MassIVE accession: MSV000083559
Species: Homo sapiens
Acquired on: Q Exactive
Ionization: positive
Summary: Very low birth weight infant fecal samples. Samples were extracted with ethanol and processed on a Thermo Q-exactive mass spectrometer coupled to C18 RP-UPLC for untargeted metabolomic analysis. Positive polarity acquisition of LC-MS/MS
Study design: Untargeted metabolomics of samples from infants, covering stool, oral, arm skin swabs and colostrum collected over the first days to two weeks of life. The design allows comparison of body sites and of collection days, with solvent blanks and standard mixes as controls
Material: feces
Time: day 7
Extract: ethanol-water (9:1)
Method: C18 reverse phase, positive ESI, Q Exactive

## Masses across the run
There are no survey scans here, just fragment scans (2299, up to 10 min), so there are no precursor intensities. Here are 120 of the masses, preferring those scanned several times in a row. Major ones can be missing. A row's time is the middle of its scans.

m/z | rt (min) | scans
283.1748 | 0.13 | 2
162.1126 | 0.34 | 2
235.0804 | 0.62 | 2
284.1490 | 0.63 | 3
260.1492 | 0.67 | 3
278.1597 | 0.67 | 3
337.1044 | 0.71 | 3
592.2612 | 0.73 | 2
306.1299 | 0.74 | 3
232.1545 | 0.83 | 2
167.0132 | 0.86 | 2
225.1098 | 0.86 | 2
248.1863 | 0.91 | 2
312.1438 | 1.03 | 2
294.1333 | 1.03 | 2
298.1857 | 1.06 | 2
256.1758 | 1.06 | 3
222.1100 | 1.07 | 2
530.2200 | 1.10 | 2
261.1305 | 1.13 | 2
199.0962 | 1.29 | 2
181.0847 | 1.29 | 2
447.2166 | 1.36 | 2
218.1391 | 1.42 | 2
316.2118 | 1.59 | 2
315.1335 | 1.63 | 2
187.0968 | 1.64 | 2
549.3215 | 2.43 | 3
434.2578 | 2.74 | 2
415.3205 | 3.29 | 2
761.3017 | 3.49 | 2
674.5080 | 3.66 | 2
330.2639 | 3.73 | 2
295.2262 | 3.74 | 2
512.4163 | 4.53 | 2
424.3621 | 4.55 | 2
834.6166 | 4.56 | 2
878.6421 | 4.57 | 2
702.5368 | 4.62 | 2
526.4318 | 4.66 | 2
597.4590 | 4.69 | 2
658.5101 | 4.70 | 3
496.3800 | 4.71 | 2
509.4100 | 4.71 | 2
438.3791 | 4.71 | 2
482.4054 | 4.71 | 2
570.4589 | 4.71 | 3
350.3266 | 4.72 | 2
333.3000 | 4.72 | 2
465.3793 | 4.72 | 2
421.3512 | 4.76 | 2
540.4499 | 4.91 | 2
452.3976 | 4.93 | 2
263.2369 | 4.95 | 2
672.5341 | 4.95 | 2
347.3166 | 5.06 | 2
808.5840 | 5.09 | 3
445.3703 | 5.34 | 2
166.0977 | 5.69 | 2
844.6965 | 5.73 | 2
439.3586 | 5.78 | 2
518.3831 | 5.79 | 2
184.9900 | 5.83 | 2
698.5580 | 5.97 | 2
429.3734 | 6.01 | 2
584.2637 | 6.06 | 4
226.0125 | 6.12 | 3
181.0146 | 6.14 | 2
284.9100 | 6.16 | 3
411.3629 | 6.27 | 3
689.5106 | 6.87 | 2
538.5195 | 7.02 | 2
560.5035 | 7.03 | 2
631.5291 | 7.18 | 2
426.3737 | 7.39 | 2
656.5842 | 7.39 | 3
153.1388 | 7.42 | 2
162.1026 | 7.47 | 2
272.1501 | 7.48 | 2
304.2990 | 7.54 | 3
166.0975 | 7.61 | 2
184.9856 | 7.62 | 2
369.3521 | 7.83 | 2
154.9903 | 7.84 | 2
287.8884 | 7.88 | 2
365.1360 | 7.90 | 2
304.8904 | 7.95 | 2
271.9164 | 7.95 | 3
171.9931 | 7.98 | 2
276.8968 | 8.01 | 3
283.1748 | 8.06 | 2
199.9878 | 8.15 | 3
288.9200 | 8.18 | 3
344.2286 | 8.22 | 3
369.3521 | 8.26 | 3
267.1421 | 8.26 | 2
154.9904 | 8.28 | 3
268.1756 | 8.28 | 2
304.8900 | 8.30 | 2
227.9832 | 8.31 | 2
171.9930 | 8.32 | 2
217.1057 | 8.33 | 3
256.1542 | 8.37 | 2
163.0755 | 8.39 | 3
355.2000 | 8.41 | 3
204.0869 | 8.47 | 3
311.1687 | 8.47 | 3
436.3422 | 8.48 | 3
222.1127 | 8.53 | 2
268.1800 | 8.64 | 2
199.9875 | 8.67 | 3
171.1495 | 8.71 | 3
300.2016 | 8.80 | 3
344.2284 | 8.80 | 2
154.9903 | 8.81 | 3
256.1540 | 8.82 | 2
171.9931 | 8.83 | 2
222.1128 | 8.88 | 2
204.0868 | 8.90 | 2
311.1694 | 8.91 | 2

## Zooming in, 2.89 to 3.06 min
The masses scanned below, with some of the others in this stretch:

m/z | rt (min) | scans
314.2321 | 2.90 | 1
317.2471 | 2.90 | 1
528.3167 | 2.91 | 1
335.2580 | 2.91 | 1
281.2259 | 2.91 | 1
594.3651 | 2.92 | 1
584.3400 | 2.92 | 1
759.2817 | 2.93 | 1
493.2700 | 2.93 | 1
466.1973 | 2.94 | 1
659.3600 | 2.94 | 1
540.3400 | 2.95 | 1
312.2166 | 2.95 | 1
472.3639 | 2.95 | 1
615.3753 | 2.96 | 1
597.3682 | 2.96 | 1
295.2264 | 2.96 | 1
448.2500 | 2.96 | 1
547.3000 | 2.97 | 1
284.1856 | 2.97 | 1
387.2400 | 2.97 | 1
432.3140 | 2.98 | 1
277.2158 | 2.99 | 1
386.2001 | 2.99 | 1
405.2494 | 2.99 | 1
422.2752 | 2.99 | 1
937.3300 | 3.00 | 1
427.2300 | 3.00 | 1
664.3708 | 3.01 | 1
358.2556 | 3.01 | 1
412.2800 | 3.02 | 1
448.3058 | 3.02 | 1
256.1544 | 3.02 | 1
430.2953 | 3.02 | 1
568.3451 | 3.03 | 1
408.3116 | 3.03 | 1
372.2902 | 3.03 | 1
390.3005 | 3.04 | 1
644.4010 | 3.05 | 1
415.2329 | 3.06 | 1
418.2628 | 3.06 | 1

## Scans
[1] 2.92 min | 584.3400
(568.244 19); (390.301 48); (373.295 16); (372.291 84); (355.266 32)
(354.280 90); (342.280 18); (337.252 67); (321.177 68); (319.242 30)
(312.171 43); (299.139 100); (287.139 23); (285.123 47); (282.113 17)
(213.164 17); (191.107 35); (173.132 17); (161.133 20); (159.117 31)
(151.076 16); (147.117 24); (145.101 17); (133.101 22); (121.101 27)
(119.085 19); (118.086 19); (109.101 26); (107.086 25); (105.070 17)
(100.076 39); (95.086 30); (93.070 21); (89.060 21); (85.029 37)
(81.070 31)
By mass alone: 173.132 C13H17+, 161.133 C12H17+, 159.117 C12H15+, 147.117 C11H15+, 145.101 C11H13+, 133.101 C10H13+, 121.101 C9H13+, 119.085 C9H11+, 118.086 C5H12NO2+, 109.101 C8H13+, 107.086 C8H11+, 105.070 C8H9+, 95.086 C7H11+, 93.070 C7H9+, 89.060 C4H9O2+, 85.029 C4H5O2+, 81.070 C6H9+. Often a marker: 89.060 (polyethylene glycol unit); isomers are possible. No confident formula. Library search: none.

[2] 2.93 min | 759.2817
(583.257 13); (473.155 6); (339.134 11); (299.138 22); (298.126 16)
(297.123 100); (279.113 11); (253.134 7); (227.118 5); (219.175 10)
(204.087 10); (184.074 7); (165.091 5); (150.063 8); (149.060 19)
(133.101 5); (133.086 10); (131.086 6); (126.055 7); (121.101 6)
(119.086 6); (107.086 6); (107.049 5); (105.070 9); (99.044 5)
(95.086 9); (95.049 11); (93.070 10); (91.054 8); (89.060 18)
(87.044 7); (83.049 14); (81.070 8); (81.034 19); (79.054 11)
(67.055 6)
Tentative composition C39H43N4O12+.
Peaks:
67.055 C5H7+
79.054 C6H7+
81.034 C5H5O+
81.070 C6H9+
83.049 C5H7O+
87.044 C4H7O2+
89.060 C4H9O2+
91.054 C7H7+
93.070 C7H9+
95.049 C6H7O+
95.086 C7H11+
99.044 C5H7O2+
105.070 C8H9+
107.049 C7H7O+
107.086 C8H11+
119.086 C9H11+
121.101 C9H13+
126.055 C6H8NO2+
131.086 C10H11+
133.086 C6H13O3+
133.101 C10H13+
149.060 C9H9O2+
165.091 C10H13O2+
204.087 C8H14NO5+
219.175 C15H23O+
227.118 C14H15N2O+
253.134 C16H17N2O+
279.113 C17H15N2O2+
297.123 C17H17N2O3+
299.138 C17H19N2O3+
339.134 C19H19N2O4+
473.155 C23H25N2O9+
583.257 C33H35N4O6+

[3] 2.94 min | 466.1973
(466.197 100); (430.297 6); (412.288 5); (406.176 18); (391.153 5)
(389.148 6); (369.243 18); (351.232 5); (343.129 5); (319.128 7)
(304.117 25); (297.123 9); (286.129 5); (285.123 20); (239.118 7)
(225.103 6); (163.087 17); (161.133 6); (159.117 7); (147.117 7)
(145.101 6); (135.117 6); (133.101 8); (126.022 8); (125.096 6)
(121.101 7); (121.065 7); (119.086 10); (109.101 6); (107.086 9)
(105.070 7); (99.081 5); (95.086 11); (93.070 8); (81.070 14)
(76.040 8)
Ion C25H28N3O6+, likely [M+H]+ of C25H27N3O6; structure open. Class: Tetrapyrroles and derivatives. This scan alone may not settle the call.
Chance of each structure for C25H27N3O6 [M+H]+:
0.24 Uroerythrin, C=CC1=C(C)C(=O)N=C1C=c1[nH]c(=Cc2[nH]c(O)c(C)c2CCC(=O)O)c(CCC(=O)O)c1C
0.20 C=CC1=C(C)C(=Cc2[nH]c(C=C3NC(=O)C(C)=C3CCC(=O)O)c(CCC(=O)O)c2C)NC1=O
0.56 other
Peaks:
76.040 C2H6NO2+
81.070 C6H9+
93.070 C7H9+
95.086 C7H11+
99.081 C6H11O+
105.070 C8H9+
107.086 C8H11+
109.101 C8H13+
119.086 C9H11+
121.065 C8H9O+
121.101 C9H13+
125.096 C8H13O+
133.101 C10H13+
135.117 C10H15+
145.101 C11H13+
147.117 C11H15+
159.117 C12H15+
161.133 C12H17+
163.087 C9H11N2O+
225.103 C14H13N2O+
239.118 C15H15N2O+
285.123 C16H17N2O3+
297.123 C17H17N2O3+
304.117 C16H18NO5+
319.128 C16H19N2O5+
343.129 C18H19N2O5+
389.148 C23H21N2O4+
406.176 C23H24N3O4+
466.197 precursor

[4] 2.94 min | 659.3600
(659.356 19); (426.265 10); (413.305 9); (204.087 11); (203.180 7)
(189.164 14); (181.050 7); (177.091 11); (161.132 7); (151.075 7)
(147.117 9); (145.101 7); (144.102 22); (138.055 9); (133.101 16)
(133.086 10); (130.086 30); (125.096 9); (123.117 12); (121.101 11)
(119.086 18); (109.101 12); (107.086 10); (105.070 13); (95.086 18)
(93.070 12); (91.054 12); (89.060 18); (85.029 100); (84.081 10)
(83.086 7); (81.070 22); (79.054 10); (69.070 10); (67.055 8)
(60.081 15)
Tentative composition C31H56NaO13+. The call may need more than this one scan.
Peaks:
67.055 C5H7+
69.070 C5H9+
79.054 C6H7+
81.070 C6H9+
83.086 C6H11+
85.029 C4H5O2+
89.060 C4H9O2+
91.054 C7H7+
93.070 C7H9+
95.086 C7H11+
105.070 C8H9+
107.086 C8H11+
109.101 C8H13+
119.086 C9H11+
121.101 C9H13+
123.117 C9H15+
125.096 C8H13O+
133.086 C6H13O3+
133.101 C10H13+
145.101 C11H13+
147.117 C11H15+
151.075 C9H11O2+
161.132 C12H17+
177.091 C11H13O2+
181.050 C9H9O4+
189.164 C14H21+
203.180 C15H23+
413.305 C25H42NaO3+
659.356 precursor

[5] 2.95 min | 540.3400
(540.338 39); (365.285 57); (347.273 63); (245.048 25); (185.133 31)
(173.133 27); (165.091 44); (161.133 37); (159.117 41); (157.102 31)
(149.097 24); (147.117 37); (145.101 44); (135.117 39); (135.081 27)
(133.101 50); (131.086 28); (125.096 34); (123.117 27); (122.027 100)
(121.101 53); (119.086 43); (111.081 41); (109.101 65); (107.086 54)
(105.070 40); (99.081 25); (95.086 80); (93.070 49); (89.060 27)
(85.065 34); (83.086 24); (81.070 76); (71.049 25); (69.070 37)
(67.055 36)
By mass alone: 173.133 C13H17+, 161.133 C12H17+, 159.117 C12H15+, 157.102 C12H13+, 149.097 C10H13O+, 147.117 C11H15+, 145.101 C11H13+, 135.117 C10H15+, 135.081 C9H11O+, 133.101 C10H13+, 131.086 C10H11+, 123.117 C9H15+, 121.101 C9H13+, 119.086 C9H11+, 109.101 C8H13+, 107.086 C8H11+, 105.070 C8H9+, 95.086 C7H11+, 93.070 C7H9+, 89.060 C4H9O2+, 83.086 C6H11+, 81.070 C6H9+, 71.049 C4H7O+, 69.070 C5H9+, 67.055 C5H7+. Often a marker: 89.060 (polyethylene glycol unit); isomers are possible. No confident formula. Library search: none.

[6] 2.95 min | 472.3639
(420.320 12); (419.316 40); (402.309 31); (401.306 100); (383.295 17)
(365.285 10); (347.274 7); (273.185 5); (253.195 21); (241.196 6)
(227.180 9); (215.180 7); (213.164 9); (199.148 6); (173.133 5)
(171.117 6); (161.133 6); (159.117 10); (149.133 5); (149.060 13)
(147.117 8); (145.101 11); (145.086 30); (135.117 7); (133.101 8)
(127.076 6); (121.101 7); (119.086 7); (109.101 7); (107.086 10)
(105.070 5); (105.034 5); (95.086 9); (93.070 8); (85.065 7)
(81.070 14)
Ion C26H50NO6+, likely [M+NH4]+ of C26H46O6; structure open. Class: Steroids and steroid derivatives.
Chance of each structure for C26H46O6 [M+NH4]+:
0.44 27-Norcholestanehexol, CC(CCC(O)C(O)CO)C1CCC2C3C(O)CC4CC(O)CCC4(C)C3CC(O)C12C
0.56 other
Peaks:
81.070 C6H9+
85.065 C5H9O+
93.070 C7H9+
95.086 C7H11+
105.034 C7H5O+
105.070 C8H9+
107.086 C8H11+
109.101 C8H13+
119.086 C9H11+
121.101 C9H13+
127.076 C7H11O2+
133.101 C10H13+
135.117 C10H15+
145.086 C7H13O3+
145.101 C11H13+
147.117 C11H15+
149.060 C9H9O2+
149.133 C11H17+
159.117 C12H15+
161.133 C12H17+
171.117 C13H15+
173.133 C13H17+
199.148 C15H19+
213.164 C16H21+
215.180 C16H23+
227.180 C17H23+
241.196 C18H25+
253.195 C19H25+
383.295 C26H39O2+
401.306 C26H41O3+
419.316 C26H43O4+

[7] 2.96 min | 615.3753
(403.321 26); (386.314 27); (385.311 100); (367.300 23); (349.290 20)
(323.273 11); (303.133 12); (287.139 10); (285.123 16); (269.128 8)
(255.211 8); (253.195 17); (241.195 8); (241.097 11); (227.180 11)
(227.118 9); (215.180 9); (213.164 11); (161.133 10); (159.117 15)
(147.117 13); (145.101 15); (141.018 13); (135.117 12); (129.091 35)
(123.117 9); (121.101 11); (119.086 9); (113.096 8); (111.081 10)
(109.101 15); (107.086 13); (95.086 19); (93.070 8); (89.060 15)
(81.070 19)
Ion C32H55O11+, likely [M+H]+ of C32H54O11; structure open.
Peaks:
81.070 C6H9+
89.060 C4H9O2+
93.070 C7H9+
95.086 C7H11+
107.086 C8H11+
109.101 C8H13+
111.081 C7H11O+
113.096 C7H13O+
119.086 C9H11+
121.101 C9H13+
123.117 C9H15+
129.091 C7H13O2+
135.117 C10H15+
141.018 C6H5O4+
145.101 C11H13+
147.117 C11H15+
159.117 C12H15+
161.133 C12H17+
213.164 C16H21+
215.180 C16H23+
227.180 C17H23+
241.195 C18H25+
253.195 C19H25+
255.211 C19H27+
323.273 C24H35+
385.311 C26H41O2+
403.321 C26H43O3+

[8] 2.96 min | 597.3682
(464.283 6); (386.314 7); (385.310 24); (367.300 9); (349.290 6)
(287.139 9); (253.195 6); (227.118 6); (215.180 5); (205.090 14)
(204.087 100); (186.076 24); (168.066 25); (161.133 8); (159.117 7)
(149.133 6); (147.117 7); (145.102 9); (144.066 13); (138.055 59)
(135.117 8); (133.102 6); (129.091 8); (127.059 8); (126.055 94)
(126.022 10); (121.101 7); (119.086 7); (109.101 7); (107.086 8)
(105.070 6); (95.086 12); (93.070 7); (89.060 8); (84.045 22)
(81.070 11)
By mass alone: 161.133 C12H17+, 159.117 C12H15+, 149.133 C11H17+, 147.117 C11H15+, 145.102 C11H13+, 144.066 C6H10NO3+, 135.117 C10H15+, 133.102 C10H13+, 121.101 C9H13+, 119.086 C9H11+, 109.101 C8H13+, 107.086 C8H11+, 105.070 C8H9+, 95.086 C7H11+, 93.070 C7H9+, 89.060 C4H9O2+, 84.045 C4H6NO+, 81.070 C6H9+. Often a marker: 84.045 (glutamate or glutamine fragment); isomers are possible. No confident formula. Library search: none.

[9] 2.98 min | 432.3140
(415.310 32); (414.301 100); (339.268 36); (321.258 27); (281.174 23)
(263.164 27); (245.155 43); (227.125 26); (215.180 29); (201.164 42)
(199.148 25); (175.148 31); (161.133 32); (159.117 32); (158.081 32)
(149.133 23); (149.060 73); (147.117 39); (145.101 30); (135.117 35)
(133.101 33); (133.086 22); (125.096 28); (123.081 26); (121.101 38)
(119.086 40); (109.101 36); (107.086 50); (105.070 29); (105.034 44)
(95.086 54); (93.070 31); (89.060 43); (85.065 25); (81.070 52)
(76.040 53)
Tentatively Glycohyodeoxycholic acid, CC(CCC(=O)NCC(=O)O)C1CCC2C3CC(O)C4CC(O)CCC4(C)C3CCC12C or a related isomer (C26H43NO5, [M+H-H2O]+). Class: Steroids and steroid derivatives. This scan alone may not settle the call.
Peaks:
76.040 C2H6NO2+
81.070 C6H9+
85.065 C5H9O+
93.070 C7H9+
95.086 C7H11+
105.034 C7H5O+
105.070 C8H9+
107.086 C8H11+
109.101 C8H13+
119.086 C9H11+
121.101 C9H13+
123.081 C8H11O+
125.096 C8H13O+
133.101 C10H13+
135.117 C10H15+
145.101 C11H13+
147.117 C11H15+
149.060 C9H9O2+
149.133 C11H17+
158.081 C7H12NO3+
159.117 C12H15+
161.133 C12H17+
175.148 C13H19+
199.148 C15H19+
201.164 C15H21+
215.180 C16H23+
245.155 C16H21O2+
263.164 C16H23O3+
281.174 C16H25O4+
321.258 C24H33+
339.268 C24H35O+
414.301 C26H40NO3+
415.310 C26H41NO3+•

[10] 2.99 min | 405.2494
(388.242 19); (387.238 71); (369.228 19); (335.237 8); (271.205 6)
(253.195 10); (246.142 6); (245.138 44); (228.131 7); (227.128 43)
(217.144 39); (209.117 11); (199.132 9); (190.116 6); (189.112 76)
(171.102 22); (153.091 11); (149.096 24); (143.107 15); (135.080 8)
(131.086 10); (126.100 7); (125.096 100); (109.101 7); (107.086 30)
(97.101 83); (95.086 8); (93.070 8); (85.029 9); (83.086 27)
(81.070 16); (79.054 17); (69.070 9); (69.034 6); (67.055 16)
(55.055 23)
Tentative composition C20H37O8+.
Peaks:
55.055 C4H7+
67.055 C5H7+
69.034 C4H5O+
69.070 C5H9+
79.054 C6H7+
81.070 C6H9+
83.086 C6H11+
85.029 C4H5O2+
93.070 C7H9+
95.086 C7H11+
97.101 C7H13+
107.086 C8H11+
109.101 C8H13+
125.096 C8H13O+
131.086 C10H11+
135.080 C9H11O+
143.107 C8H15O2+
149.096 C10H13O+
153.091 C9H13O2+
171.102 C9H15O3+
189.112 C9H17O4+
199.132 C11H19O3+
209.117 C12H17O3+
217.144 C11H21O4+
227.128 C12H19O4+
245.138 C12H21O5+
253.195 C19H25+
271.205 C19H27O+
369.228 C20H33O6+
387.238 C20H35O7+

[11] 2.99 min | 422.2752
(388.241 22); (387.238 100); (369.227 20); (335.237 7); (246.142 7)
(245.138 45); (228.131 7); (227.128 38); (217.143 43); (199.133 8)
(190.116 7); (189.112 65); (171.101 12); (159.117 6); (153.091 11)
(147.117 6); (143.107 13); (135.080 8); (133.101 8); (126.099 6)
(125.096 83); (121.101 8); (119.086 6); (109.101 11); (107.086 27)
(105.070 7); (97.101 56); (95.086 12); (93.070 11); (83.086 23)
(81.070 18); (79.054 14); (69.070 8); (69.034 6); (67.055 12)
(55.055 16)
Tentative composition C20H40NO8+.
Peaks:
55.055 C4H7+
67.055 C5H7+
69.034 C4H5O+
69.070 C5H9+
79.054 C6H7+
81.070 C6H9+
83.086 C6H11+
93.070 C7H9+
95.086 C7H11+
97.101 C7H13+
105.070 C8H9+
107.086 C8H11+
109.101 C8H13+
119.086 C9H11+
121.101 C9H13+
125.096 C8H13O+
133.101 C10H13+
135.080 C9H11O+
143.107 C8H15O2+
147.117 C11H15+
153.091 C9H13O2+
159.117 C12H15+
171.101 C9H15O3+
189.112 C9H17O4+
199.133 C11H19O3+
217.143 C11H21O4+
227.128 C12H19O4+
245.138 C12H21O5+
369.227 C20H33O6+
387.238 C20H35O7+

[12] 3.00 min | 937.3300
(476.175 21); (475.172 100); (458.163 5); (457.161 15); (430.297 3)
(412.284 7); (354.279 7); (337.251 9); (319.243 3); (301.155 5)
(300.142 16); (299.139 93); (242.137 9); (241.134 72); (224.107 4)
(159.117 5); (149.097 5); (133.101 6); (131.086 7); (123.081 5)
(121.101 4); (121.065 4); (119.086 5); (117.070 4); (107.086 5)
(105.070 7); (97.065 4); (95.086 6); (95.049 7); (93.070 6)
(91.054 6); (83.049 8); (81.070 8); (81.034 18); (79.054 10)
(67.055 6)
Tentatively Bilirubin diglucuronide, C=CC1=C(C)C(=Cc2[nH]c(Cc3[nH]c(C=C4NC(=O)C(C)=C4C=C)c(C)c3CCC(=O)OC3OC(C(=O)O)C(O)C(O)C3O)c(CCC(=O)OC3OC(C(=O)O)C(O)C(O)C3O)c2C)NC1=O or a related isomer (C45H52N4O18, [M+H]+). Class: Tetrapyrroles and derivatives.
Chance of each structure for C45H52N4O18 [M+H]+:
0.27 Bilirubin diglucuronide, C=CC1=C(C)C(=Cc2[nH]c(Cc3[nH]c(C=C4NC(=O)C(C)=C4C=C)c(C)c3CCC(=O)OC3OC(C(=O)O)C(O)C(O)C3O)c(CCC(=O)OC3OC(C(=O)O)C(O)C(O)C3O)c2C)NC1=O
0.03 C=CC1=C(C)C(=Cc2[nH]c(Cc3[nH]c(C=C4NC(=O)C(C)=C4C=C)c(C)c3CCC(=O)OC3C(O)C(O)OC(C(=O)O)C3O)c(CCC(=O)OC3C(O)C(O)OC(C(=O)O)C3O)c2C)NC1=O
0.70 other
Peaks:
67.055 C5H7+
79.054 C6H7+
81.034 C5H5O+
81.070 C6H9+
83.049 C5H7O+
91.054 C7H7+
93.070 C7H9+
95.049 C6H7O+
95.086 C7H11+
97.065 C6H9O+
105.070 C8H9+
107.086 C8H11+
117.070 C9H9+
119.086 C9H11+
121.101 C9H13+
123.081 C8H11O+
131.086 C10H11+
133.101 C10H13+
149.097 C10H13O+
159.117 C12H15+
241.134 C15H17N2O+
299.139 C17H19N2O3+
301.155 C17H21N2O3+
354.279 C24H36NO+
412.284 C26H38NO3+

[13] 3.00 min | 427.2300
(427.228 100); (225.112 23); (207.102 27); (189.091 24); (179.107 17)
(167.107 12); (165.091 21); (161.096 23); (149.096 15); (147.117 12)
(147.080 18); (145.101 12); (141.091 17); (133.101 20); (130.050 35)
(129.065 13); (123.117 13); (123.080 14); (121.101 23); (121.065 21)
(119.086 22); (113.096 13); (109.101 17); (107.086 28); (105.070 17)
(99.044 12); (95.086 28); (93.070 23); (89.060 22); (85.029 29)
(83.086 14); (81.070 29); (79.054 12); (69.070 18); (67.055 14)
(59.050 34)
Tentative composition C20H36NaO8+. This scan alone may not settle the call.
Peaks:
59.050 C3H7O+
67.055 C5H7+
69.070 C5H9+
79.054 C6H7+
81.070 C6H9+
83.086 C6H11+
85.029 C4H5O2+
89.060 C4H9O2+
93.070 C7H9+
95.086 C7H11+
99.044 C5H7O2+
105.070 C8H9+
107.086 C8H11+
109.101 C8H13+
113.096 C7H13O+
119.086 C9H11+
121.065 C8H9O+
121.101 C9H13+
123.080 C8H11O+
123.117 C9H15+
133.101 C10H13+
141.091 C8H13O2+
145.101 C11H13+
147.117 C11H15+
149.096 C10H13O+
161.096 C11H13O+
165.091 C10H13O2+
167.107 C10H15O2+
179.107 C11H15O2+
189.091 C12H13O2+
207.102 C12H15O3+
225.112 C12H17O4+
427.228 precursor

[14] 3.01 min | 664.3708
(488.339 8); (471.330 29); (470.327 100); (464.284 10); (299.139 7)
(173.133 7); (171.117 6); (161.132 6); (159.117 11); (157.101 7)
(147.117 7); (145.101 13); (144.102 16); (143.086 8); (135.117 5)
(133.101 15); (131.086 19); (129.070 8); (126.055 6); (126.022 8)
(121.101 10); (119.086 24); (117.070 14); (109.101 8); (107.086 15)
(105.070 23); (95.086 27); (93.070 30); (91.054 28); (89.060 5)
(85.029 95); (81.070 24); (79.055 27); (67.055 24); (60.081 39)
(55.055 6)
Tentative composition C35H54NO11+.
Peaks:
55.055 C4H7+
60.081 C3H10N+
67.055 C5H7+
79.055 C6H7+
81.070 C6H9+
85.029 C4H5O2+
89.060 C4H9O2+
91.054 C7H7+
93.070 C7H9+
95.086 C7H11+
105.070 C8H9+
107.086 C8H11+
109.101 C8H13+
117.070 C9H9+
119.086 C9H11+
121.101 C9H13+
126.055 C6H8NO2+
129.070 C10H9+
131.086 C10H11+
133.101 C10H13+
135.117 C10H15+
143.086 C11H11+
144.102 C7H14NO2+
145.101 C11H13+
147.117 C11H15+
157.101 C12H13+
159.117 C12H15+
161.132 C12H17+
171.117 C13H15+
173.133 C13H17+
464.284 C22H42NO9+
470.327 C29H44NO4+
488.339 C29H46NO5+

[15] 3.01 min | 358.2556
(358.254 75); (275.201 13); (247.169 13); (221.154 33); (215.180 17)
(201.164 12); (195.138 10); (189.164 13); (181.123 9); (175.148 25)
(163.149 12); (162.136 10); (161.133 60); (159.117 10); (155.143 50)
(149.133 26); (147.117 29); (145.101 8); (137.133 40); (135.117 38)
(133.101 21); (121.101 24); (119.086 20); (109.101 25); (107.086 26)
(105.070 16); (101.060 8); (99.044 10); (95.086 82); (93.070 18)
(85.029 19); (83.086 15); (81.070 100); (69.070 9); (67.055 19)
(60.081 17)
By mass alone: 163.149 C12H19+, 161.133 C12H17+, 159.117 C12H15+, 149.133 C11H17+, 147.117 C11H15+, 145.101 C11H13+, 137.133 C10H17+, 135.117 C10H15+, 133.101 C10H13+, 121.101 C9H13+, 119.086 C9H11+, 109.101 C8H13+, 107.086 C8H11+, 105.070 C8H9+, 95.086 C7H11+, 93.070 C7H9+, 85.029 C4H5O2+, 83.086 C6H11+, 81.070 C6H9+, 69.070 C5H9+, 67.055 C5H7+, 60.081 C3H10N+. Often a marker: 85.029 (the acylcarnitine marker); isomers are possible. No confident formula. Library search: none.

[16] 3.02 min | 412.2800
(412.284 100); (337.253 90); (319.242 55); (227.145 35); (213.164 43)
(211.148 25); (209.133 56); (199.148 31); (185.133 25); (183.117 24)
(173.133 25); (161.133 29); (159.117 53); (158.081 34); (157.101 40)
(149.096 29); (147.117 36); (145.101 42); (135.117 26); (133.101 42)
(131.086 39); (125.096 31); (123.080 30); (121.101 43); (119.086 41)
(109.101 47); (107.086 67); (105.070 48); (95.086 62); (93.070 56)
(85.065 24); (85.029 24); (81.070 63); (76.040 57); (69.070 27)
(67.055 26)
Tentative composition C24H39NNaO3+. Another ion of the same compound would help confirm this.
Peaks:
67.055 C5H7+
69.070 C5H9+
76.040 C2H6NO2+
81.070 C6H9+
85.029 C4H5O2+
85.065 C5H9O+
93.070 C7H9+
95.086 C7H11+
105.070 C8H9+
107.086 C8H11+
109.101 C8H13+
119.086 C9H11+
121.101 C9H13+
123.080 C8H11O+
125.096 C8H13O+
131.086 C10H11+
133.101 C10H13+
135.117 C10H15+
145.101 C11H13+
147.117 C11H15+
149.096 C10H13O+
157.101 C12H13+
158.081 C7H12NO3+
159.117 C12H15+
161.133 C12H17+
173.133 C13H17+
183.117 C14H15+
185.133 C14H17+
199.148 C15H19+
209.133 C16H17+
211.148 C16H19+
213.164 C16H21+
319.242 C24H31+
412.284 precursor

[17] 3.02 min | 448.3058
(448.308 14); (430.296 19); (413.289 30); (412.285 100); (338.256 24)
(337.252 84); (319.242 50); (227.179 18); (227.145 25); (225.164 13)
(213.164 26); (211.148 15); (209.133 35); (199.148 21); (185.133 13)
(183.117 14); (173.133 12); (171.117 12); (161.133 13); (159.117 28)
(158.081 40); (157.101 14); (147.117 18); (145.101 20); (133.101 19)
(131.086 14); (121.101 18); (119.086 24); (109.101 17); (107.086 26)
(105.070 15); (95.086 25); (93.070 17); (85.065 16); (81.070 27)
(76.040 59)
C26H43NO6, seen as [M+H-H2O]+. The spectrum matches glycocholic acid, CC(CCC(=O)NCC(=O)O)C1CCC2C3C(O)CC4CC(O)CCC4(C)C3CC(O)C12C (MSI level 2). Belongs to Steroids and steroid derivatives.
Peaks:
76.040 C2H6NO2+
81.070 C6H9+
85.065 C5H9O+
93.070 C7H9+
95.086 C7H11+
105.070 C8H9+
107.086 C8H11+
109.101 C8H13+
119.086 C9H11+
121.101 C9H13+
131.086 C10H11+
133.101 C10H13+
145.101 C11H13+
147.117 C11H15+
157.101 C12H13+
158.081 C7H12NO3+
159.117 C12H15+
161.133 C12H17+
171.117 C13H15+
173.133 C13H17+
183.117 C14H15+
185.133 C14H17+
199.148 C15H19+
209.133 C16H17+
211.148 C16H19+
213.164 C16H21+
225.164 C17H21+
227.179 C17H23+
319.242 C24H31+
337.252 C24H33O+
412.285 C26H38NO3+
430.296 C26H40NO4+
448.308 precursor

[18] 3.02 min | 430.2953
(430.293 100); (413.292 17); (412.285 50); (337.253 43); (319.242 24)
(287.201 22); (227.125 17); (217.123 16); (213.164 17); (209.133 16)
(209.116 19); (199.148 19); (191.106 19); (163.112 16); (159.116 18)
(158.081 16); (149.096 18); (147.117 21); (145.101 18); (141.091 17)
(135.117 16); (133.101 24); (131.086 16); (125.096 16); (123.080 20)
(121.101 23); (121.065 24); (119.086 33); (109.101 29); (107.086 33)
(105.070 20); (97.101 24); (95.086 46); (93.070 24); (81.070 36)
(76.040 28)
Appears at about the same time as scan 17, and together they fit one molecule, C26H43NO6, as [M+H-H2O]+ there and [M+H-2H2O]+ here. So this ion is probably C26H40NO4+.
Peaks:
76.040 C2H6NO2+
81.070 C6H9+
93.070 C7H9+
95.086 C7H11+
97.101 C7H13+
105.070 C8H9+
107.086 C8H11+
109.101 C8H13+
119.086 C9H11+
121.065 C8H9O+
121.101 C9H13+
123.080 C8H11O+
125.096 C8H13O+
131.086 C10H11+
133.101 C10H13+
135.117 C10H15+
141.091 C8H13O2+
145.101 C11H13+
147.117 C11H15+
149.096 C10H13O+
158.081 C7H12NO3+
159.116 C12H15+
163.112 C11H15O+
191.106 C12H15O2+
199.148 C15H19+
209.116 C12H17O3+
209.133 C16H17+
213.164 C16H21+
217.123 C14H17O2+
287.201 C19H27O2+
319.242 C24H31+
337.253 C24H33O+
412.285 C26H38NO3+
430.293 precursor

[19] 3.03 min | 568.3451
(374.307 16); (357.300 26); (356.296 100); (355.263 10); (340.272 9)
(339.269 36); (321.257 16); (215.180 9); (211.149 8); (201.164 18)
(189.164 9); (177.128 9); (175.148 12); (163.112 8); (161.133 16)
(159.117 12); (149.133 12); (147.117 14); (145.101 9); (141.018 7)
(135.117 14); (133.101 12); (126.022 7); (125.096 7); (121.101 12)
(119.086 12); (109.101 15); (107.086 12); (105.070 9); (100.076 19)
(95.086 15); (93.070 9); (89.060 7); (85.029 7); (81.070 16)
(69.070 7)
Ion C30H50NO9+, likely [M+H]+ of C30H49NO9; structure open.
Chance of each structure for C30H49NO9 [M+H]+:
0.17 CC(CCC(N)=O)C1CCC2C3C(O)CC4CC(OC5OC(C(=O)O)C(O)C(O)C5O)CCC4(C)C3CCC12C (in silico)
0.83 other
Peaks:
69.070 C5H9+
81.070 C6H9+
85.029 C4H5O2+
89.060 C4H9O2+
93.070 C7H9+
95.086 C7H11+
100.076 C5H10NO+
105.070 C8H9+
107.086 C8H11+
109.101 C8H13+
119.086 C9H11+
121.101 C9H13+
125.096 C8H13O+
133.101 C10H13+
135.117 C10H15+
141.018 C6H5O4+
145.101 C11H13+
147.117 C11H15+
149.133 C11H17+
159.117 C12H15+
161.133 C12H17+
163.112 C11H15O+
175.148 C13H19+
177.128 C12H17O+
189.164 C14H21+
201.164 C15H21+
211.149 C16H19+
215.180 C16H23+
339.269 C24H35O+
355.263 C24H35O2+
356.296 C24H38NO+
374.307 C24H40NO2+

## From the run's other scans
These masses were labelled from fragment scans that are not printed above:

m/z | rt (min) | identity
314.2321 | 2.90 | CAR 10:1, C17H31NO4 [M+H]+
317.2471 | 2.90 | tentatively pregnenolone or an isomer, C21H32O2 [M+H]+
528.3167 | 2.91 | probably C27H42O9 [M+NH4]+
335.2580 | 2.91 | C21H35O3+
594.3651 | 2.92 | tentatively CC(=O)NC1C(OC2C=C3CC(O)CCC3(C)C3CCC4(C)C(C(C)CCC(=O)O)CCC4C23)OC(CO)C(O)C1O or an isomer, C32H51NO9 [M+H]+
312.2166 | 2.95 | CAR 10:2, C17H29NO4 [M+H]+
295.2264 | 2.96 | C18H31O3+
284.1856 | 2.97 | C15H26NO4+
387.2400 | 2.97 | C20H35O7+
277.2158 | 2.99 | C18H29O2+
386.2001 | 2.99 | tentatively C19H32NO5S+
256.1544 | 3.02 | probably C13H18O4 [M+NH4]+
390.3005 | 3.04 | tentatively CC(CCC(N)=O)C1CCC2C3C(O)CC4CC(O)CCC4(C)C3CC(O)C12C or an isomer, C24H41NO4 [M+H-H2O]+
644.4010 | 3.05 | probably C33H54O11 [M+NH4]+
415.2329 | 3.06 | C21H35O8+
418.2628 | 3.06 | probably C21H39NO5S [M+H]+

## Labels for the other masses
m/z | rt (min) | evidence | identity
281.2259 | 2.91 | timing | probably [M+H-2H2O]+ of the molecule that gives 317.2471 (tentatively pregnenolone or an isomer)
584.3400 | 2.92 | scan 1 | not assigned
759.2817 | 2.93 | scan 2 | tentatively C39H43N4O12+
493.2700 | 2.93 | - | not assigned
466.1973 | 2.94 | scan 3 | probably C25H27N3O6 [M+H]+
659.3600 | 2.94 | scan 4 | tentatively C31H56NaO13+
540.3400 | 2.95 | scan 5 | not assigned
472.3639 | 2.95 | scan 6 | probably C26H46O6 [M+NH4]+
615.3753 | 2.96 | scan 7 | probably C32H54O11 [M+H]+
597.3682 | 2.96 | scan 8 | not assigned
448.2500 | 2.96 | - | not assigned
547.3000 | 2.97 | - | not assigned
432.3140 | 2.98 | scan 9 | tentatively Glycohyodeoxycholic acid or an isomer, C26H43NO5 [M+H-H2O]+
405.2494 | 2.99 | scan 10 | tentatively C20H37O8+
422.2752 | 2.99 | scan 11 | tentatively C20H40NO8+
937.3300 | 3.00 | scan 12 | tentatively Bilirubin diglucuronide or an isomer, C45H52N4O18 [M+H]+
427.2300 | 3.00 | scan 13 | tentatively C20H36NaO8+
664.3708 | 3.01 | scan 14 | tentatively C35H54NO11+
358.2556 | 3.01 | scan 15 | not assigned
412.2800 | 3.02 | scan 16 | tentatively C24H39NNaO3+
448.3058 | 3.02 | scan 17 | putatively glycocholic acid, C26H43NO6 [M+H-H2O]+
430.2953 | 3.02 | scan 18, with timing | probably [M+H-2H2O]+ of the molecule that gives 448.3058 (putatively glycocholic acid)
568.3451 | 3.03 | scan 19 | probably C30H49NO9 [M+H]+
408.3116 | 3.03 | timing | probably [M+H]+ of the molecule that gives 390.3005 (C24H41NO4)
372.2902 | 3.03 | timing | probably [M+H-2H2O]+ of the molecule that gives 390.3005 (C24H41NO4)

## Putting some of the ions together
- At 2.90 min, 2 masses probably come from one molecule, tentatively pregnenolone or an isomer (C21H32O2): 317.2471 [M+H]+ and 281.2259 [M+H-2H2O]+.
- At 3.02 min, 2 masses probably come from one molecule, putatively glycocholic acid (C26H43NO6): 448.3058 [M+H-H2O]+ and 430.2953 [M+H-2H2O]+.
- At 3.04 min, 3 masses probably come from one molecule, tentatively CC(CCC(N)=O)C1CCC2C3C(O)CC4CC(O)CCC4(C)C3CC(O)C12C or an isomer (C24H41NO4): 390.3005 [M+H-H2O]+, 408.3116 [M+H]+ and 372.2902 [M+H-2H2O]+.